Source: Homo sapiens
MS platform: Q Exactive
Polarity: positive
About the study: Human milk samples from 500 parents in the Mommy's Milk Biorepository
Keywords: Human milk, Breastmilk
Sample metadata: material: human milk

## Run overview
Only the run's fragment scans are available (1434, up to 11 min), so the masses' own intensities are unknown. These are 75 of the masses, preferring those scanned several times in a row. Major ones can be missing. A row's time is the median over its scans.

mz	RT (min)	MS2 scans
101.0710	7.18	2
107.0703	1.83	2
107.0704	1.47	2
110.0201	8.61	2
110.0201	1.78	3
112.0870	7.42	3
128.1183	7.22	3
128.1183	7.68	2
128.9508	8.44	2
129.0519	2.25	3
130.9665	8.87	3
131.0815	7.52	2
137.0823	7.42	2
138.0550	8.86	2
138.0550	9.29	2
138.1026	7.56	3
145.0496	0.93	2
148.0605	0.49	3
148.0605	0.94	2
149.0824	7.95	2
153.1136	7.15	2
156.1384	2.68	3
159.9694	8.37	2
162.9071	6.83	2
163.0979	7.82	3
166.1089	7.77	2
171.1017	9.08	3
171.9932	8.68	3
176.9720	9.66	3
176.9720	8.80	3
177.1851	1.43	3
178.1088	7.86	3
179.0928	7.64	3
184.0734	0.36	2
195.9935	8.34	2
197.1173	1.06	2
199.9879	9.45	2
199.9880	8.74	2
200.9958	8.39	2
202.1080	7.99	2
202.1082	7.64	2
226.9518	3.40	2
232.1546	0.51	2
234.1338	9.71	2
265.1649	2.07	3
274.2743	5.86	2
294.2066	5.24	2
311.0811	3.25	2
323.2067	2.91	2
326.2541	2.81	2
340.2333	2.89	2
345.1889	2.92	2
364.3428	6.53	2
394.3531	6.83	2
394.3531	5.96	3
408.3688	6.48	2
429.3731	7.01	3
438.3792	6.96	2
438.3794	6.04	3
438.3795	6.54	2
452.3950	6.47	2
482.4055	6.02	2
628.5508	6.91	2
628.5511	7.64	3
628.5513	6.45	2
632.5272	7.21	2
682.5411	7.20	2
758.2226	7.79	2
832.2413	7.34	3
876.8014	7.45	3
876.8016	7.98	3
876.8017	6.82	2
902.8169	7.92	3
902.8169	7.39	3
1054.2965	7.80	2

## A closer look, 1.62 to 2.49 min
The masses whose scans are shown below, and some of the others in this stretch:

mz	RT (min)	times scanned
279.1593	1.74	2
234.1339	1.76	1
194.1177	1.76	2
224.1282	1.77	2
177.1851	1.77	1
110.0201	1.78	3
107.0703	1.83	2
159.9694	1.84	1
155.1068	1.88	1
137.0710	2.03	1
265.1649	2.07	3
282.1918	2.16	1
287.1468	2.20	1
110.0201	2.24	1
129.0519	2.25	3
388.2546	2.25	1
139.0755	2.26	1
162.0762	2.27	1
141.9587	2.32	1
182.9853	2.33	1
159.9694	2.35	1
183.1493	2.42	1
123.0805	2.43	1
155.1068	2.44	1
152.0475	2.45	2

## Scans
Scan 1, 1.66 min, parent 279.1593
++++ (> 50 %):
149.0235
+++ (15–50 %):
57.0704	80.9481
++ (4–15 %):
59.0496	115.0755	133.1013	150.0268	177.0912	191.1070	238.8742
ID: Ion C16H23O4+, likely [M+H]+ of C16H22O4; structure open. Confidence 0.98.
Chance of each structure for C16H22O4 [M+H]+:
  O=C1CCC2(CC1)OOC1(O2)C2CC3CC(C2)CC1C3, p=0.27
  Dibutyl phthalate, CCCCOC(=O)c1ccccc1C(=O)OCCCC, p=0.07
  CC=Cc1ccc(OCC(C)(C)C(=O)OC)c(OC)c1, p=0.04
  none of these, p=0.62
Peak assignments:
  191.1070: C12H15O2+ loss of C4H8O2
  177.0912: C11H13O2+ loss of C5H10O2
  149.0235: C8H5O3+ loss of C8H18O
  133.1013: C10H13+ loss of C6H10O4
  115.0755: C6H11O2+ loss of C10H12O2
  59.0496: C3H7O+
  57.0704: C4H9+

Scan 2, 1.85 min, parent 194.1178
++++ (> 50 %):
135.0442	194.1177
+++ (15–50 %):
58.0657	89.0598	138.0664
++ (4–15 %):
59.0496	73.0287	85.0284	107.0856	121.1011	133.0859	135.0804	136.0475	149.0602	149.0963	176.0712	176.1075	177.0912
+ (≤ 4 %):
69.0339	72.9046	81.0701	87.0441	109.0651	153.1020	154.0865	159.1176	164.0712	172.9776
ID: Ion formula C11H16NO2+; adduct and structure open. Confidence 0.99.
Peak assignments:
  194.1177: C11H16NO2+ (precursor)
  177.0912: C11H13O2+ loss of NH3
  176.1075: C11H14NO+ loss of H2O
  164.0712: C9H10NO2+ loss of C2H6
  154.0865: C8H12NO2+ loss of C3H4
  149.0963: C10H13O+ loss of CH3NO
  149.0602: C9H9O2+ loss of C2H7N
  135.0804: C9H11O+ loss of C2H5NO
  135.0442: C8H7O2+ loss of C3H9N
  121.1011: C9H13+ loss of C2H3NO2
  109.0651: C7H9O+ loss of C4H7NO
  107.0856: C8H11+ loss of C3H5NO2
  87.0441: C4H7O2+ loss of C7H9N
  85.0284: C4H5O2+ loss of C7H11N
  81.0701: C6H9+ loss of C5H7NO2
  73.0287: C3H5O2+ loss of C8H11N
  69.0339: C4H5O+ loss of C7H11NO
  59.0496: C3H7O+ loss of C8H9NO

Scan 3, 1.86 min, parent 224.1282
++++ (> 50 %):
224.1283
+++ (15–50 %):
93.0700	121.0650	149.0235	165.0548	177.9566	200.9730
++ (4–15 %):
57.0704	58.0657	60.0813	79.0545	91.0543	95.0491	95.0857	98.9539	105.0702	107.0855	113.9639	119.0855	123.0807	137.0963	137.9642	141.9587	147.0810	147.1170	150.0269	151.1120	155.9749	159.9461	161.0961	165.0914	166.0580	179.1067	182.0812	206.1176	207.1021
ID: Ion formula C12H18NO3+; adduct and structure open. Confidence 0.97.
Peak assignments:
  224.1283: C12H18NO3+ (precursor)
  207.1021: C12H15O3+ loss of NH3
  206.1176: C12H16NO2+ loss of H2O
  182.0812: C9H12NO3+ loss of C3H6
  179.1067: C11H15O2+ loss of CH3NO
  165.0914: C10H13O2+ loss of C2H5NO
  165.0548: C9H9O3+ loss of C3H9N
  161.0961: C11H13O+ loss of CH5NO2
  151.1120: C10H15O+ loss of C2H3NO2
  147.1170: C11H15+ loss of CH3NO3
  147.0810: C10H11O+ loss of C2H7NO2
  137.0963: C9H13O+ loss of C3H5NO2
  123.0807: C8H11O+ loss of C4H7NO2
  121.0650: C8H9O+ loss of C4H9NO2
  119.0855: C9H11+ loss of C3H7NO3
  107.0855: C8H11+ loss of C4H7NO3
  105.0702: C8H9+ loss of C4H9NO3
  95.0857: C7H11+ loss of C5H7NO3
  95.0491: C6H7O+ loss of C6H11NO2
  93.0700: C7H9+ loss of C5H9NO3
  91.0543: C7H7+ loss of C5H11NO3
  79.0545: C6H7+ loss of C6H11NO3
  60.0813: C3H10N+ loss of C9H8O3
  58.0657: C3H8N+ loss of C9H10O3
  57.0704: C4H9+ loss of C8H9NO3

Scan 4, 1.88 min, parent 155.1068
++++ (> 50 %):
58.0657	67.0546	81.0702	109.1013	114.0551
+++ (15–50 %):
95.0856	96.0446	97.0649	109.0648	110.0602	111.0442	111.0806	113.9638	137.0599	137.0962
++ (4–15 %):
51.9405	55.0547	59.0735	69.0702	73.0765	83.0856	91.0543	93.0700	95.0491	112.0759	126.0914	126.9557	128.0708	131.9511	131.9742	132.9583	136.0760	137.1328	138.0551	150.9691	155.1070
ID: Ion C9H15O2+, likely [M+H]+ of C9H14O2; structure open. Confidence 0.96.
Peak assignments:
  155.1070: C9H15O2+ (precursor)
  137.0962: C9H13O+ loss of H2O
  111.0806: C7H11O+ loss of C2H4O
  111.0442: C6H7O2+ loss of C3H8
  109.1013: C8H13+ loss of CH2O2
  109.0648: C7H9O+ loss of C2H6O
  97.0649: C6H9O+ loss of C3H6O
  95.0856: C7H11+ loss of C2H4O2
  95.0491: C6H7O+ loss of C3H8O
  93.0700: C7H9+ loss of C2H6O2
  91.0543: C7H7+
  83.0856: C6H11+ loss of C3H4O2
  81.0702: C6H9+ loss of C3H6O2
  69.0702: C5H9+ loss of C4H6O2
  67.0546: C5H7+ loss of C4H8O2
  55.0547: C4H7+ loss of C5H8O2

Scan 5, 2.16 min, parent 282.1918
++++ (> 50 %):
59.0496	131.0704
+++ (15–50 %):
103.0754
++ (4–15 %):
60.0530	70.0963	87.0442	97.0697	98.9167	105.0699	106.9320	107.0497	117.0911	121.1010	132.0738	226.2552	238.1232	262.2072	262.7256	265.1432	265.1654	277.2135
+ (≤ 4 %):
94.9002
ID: Ion C12H28NO6+, likely [M+NH4]+ of C12H24O6; structure open. Confidence 0.97.
Peak assignments:
  265.1654: C12H25O6+ loss of NH3
  131.0704: C6H11O3+
  121.1010: C9H13+
  117.0911: C6H13O2+ loss of C6H15NO4
  107.0497: C7H7O+
  105.0699: C8H9+
  103.0754: C5H11O2+ loss of C7H17NO4
  87.0442: C4H7O2+
  59.0496: C3H7O+

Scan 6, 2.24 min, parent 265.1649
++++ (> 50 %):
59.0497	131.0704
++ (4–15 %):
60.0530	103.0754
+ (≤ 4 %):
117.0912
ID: Ion C12H25O6+, likely [M+H]+ of C12H24O6; structure open. Confidence 0.99.
Chance of each structure for C12H24O6 [M+H]+:
  CC(O)COC(C)COC(C)COC(C)C(=O)O (in silico), p=0.16
  2-[2-(2-hydroxypropoxy)propoxy]propyl 2-hydroxypropanoate, CC(O)COC(C)COC(C)COC(=O)C(C)O, p=0.11
  CC(CO)OCC(C)OCC(C)OCC(O)C=O, p=0.03
  none of these, p=0.70
Peak assignments:
  131.0704: C6H11O3+ loss of C6H14O3
  103.0754: C5H11O2+ loss of C7H14O4
  59.0497: C3H7O+

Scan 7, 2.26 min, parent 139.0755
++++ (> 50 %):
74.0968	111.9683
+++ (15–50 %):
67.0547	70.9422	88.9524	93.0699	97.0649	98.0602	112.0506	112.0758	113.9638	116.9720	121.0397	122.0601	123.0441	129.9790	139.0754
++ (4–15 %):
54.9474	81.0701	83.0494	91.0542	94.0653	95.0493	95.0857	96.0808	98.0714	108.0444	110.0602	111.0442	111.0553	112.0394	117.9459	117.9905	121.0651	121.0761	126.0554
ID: Ion C8H11O2+, likely [M+H]+ of C8H10O2; structure open. Some main peaks are unassigned, so the spectrum may be mixed.

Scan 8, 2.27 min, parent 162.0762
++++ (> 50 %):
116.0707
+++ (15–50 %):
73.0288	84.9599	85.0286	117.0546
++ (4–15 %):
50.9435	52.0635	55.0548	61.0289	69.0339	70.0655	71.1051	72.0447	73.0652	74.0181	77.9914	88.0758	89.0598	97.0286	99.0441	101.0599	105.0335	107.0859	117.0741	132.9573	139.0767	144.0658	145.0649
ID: Ion formula C6H12NO4+; adduct and structure open. This scan alone may not settle the call. Confidence 0.98.
Peak assignments:
  144.0658: C6H10NO3+ loss of H2O
  117.0546: C5H9O3+ loss of CH3NO
  116.0707: C5H10NO2+ loss of CH2O2
  101.0599: C5H9O2+ loss of CH3NO2
  99.0441: C5H7O2+ loss of CH5NO2
  97.0286: C5H5O2+
  89.0598: C4H9O2+ loss of C2H3NO2
  88.0758: C4H10NO+ loss of C2H2O3
  85.0286: C4H5O2+ loss of C2H7NO2
  73.0652: C4H9O+ loss of C2H3NO3
  73.0288: C3H5O2+ loss of C3H7NO2
  72.0447: C3H6NO+ loss of C3H6O3
  70.0655: C4H8N+ loss of C2H4O4
  69.0339: C4H5O+ loss of C2H7NO3
  61.0289: C2H5O2+ loss of C4H7NO2
  55.0548: C4H7+ loss of C2H5NO4

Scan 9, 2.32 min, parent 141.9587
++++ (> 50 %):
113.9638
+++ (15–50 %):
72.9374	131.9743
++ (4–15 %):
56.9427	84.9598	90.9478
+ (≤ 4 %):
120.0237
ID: Likely inorganic or metal-containing ion. Confidence 0.80.

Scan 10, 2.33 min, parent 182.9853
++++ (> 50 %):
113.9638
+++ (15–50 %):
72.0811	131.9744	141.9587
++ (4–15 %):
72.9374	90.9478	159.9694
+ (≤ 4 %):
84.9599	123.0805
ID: Likely inorganic or metal-containing ion. Confidence 0.80.

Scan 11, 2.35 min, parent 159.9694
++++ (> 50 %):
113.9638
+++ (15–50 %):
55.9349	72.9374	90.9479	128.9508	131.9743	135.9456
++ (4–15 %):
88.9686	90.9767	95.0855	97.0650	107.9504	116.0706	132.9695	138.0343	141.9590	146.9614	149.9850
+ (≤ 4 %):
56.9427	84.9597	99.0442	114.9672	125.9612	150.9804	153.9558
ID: Likely inorganic or metal-containing ion. Confidence 0.80.

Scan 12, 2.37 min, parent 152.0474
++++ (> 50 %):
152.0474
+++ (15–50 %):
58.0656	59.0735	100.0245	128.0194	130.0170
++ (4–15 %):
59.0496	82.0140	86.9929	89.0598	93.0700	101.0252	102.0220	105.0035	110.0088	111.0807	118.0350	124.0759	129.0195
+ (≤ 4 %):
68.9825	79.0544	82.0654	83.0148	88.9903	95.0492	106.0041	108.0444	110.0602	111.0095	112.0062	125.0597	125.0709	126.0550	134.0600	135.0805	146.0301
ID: Low-mass fragments fit 89.0598 C4H9O2+, 79.0544 C6H7+, 59.0496 C3H7O+, 58.0656 C3H8N+.

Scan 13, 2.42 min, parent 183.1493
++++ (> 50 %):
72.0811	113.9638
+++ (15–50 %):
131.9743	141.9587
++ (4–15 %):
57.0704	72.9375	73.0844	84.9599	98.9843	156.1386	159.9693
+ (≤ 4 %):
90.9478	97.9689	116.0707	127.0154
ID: Ion C10H19N2O+, likely [M+H]+ of C10H18N2O; structure open. Some main peaks are unassigned, so the spectrum may be mixed.

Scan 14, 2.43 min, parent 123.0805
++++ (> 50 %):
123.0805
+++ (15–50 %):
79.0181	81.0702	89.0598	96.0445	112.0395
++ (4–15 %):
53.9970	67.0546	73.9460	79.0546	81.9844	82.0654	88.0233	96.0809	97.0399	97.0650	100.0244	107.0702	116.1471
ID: Ion formula C8H11O+; adduct and structure open. This scan alone may not settle the call.

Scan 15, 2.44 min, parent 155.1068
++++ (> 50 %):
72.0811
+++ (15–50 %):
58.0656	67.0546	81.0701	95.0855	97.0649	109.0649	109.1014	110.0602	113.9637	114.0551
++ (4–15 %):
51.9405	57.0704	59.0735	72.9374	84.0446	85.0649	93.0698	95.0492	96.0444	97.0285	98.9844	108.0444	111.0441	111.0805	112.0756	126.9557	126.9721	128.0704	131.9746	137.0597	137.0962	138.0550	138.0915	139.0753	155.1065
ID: Ion C9H15O2+, likely [M+H]+ of C9H14O2; structure open.

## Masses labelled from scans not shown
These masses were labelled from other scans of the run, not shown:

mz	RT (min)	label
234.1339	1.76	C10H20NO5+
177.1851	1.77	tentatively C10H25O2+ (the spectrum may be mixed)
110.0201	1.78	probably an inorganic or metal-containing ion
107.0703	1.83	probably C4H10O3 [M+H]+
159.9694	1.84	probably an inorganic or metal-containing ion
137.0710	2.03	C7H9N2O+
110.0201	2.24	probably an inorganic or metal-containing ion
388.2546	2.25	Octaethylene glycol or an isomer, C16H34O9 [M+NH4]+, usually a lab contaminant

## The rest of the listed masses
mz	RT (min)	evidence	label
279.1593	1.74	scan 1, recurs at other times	probably C16H22O4 [M+H]+ (perhaps background, or a peak's tail)
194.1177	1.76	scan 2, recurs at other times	C11H16NO2+ (perhaps background, or a peak's tail)
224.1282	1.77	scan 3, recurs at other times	C12H18NO3+ (perhaps background, or a peak's tail)
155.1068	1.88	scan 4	probably C9H14O2 [M+H]+
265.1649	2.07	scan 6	probably C12H24O6 [M+H]+
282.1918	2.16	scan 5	probably C12H24O6 [M+NH4]+
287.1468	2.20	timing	probably [M+Na]+ of the molecule that gives 282.1918 (C12H24O6)
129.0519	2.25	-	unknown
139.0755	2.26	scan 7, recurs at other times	probably C8H10O2 [M+H]+ (the spectrum may be mixed) (perhaps background, or a peak's tail)
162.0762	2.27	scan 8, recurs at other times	probably C6H12NO4+ (perhaps background, or a peak's tail)
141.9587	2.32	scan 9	probably an inorganic or metal-containing ion
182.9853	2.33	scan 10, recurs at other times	probably an inorganic or metal-containing ion (perhaps background, or a peak's tail)
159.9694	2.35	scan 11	probably an inorganic or metal-containing ion
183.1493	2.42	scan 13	probably C10H18N2O [M+H]+ (the spectrum may be mixed)
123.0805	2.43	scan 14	probably C8H11O+
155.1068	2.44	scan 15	probably C9H14O2 [M+H]+
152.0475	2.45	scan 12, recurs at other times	unknown (perhaps background, or a peak's tail)

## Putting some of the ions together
- At 2.16 min, 2 masses probably come from one molecule, C12H24O6: 282.1918 [M+NH4]+ and 287.1468 [M+Na]+.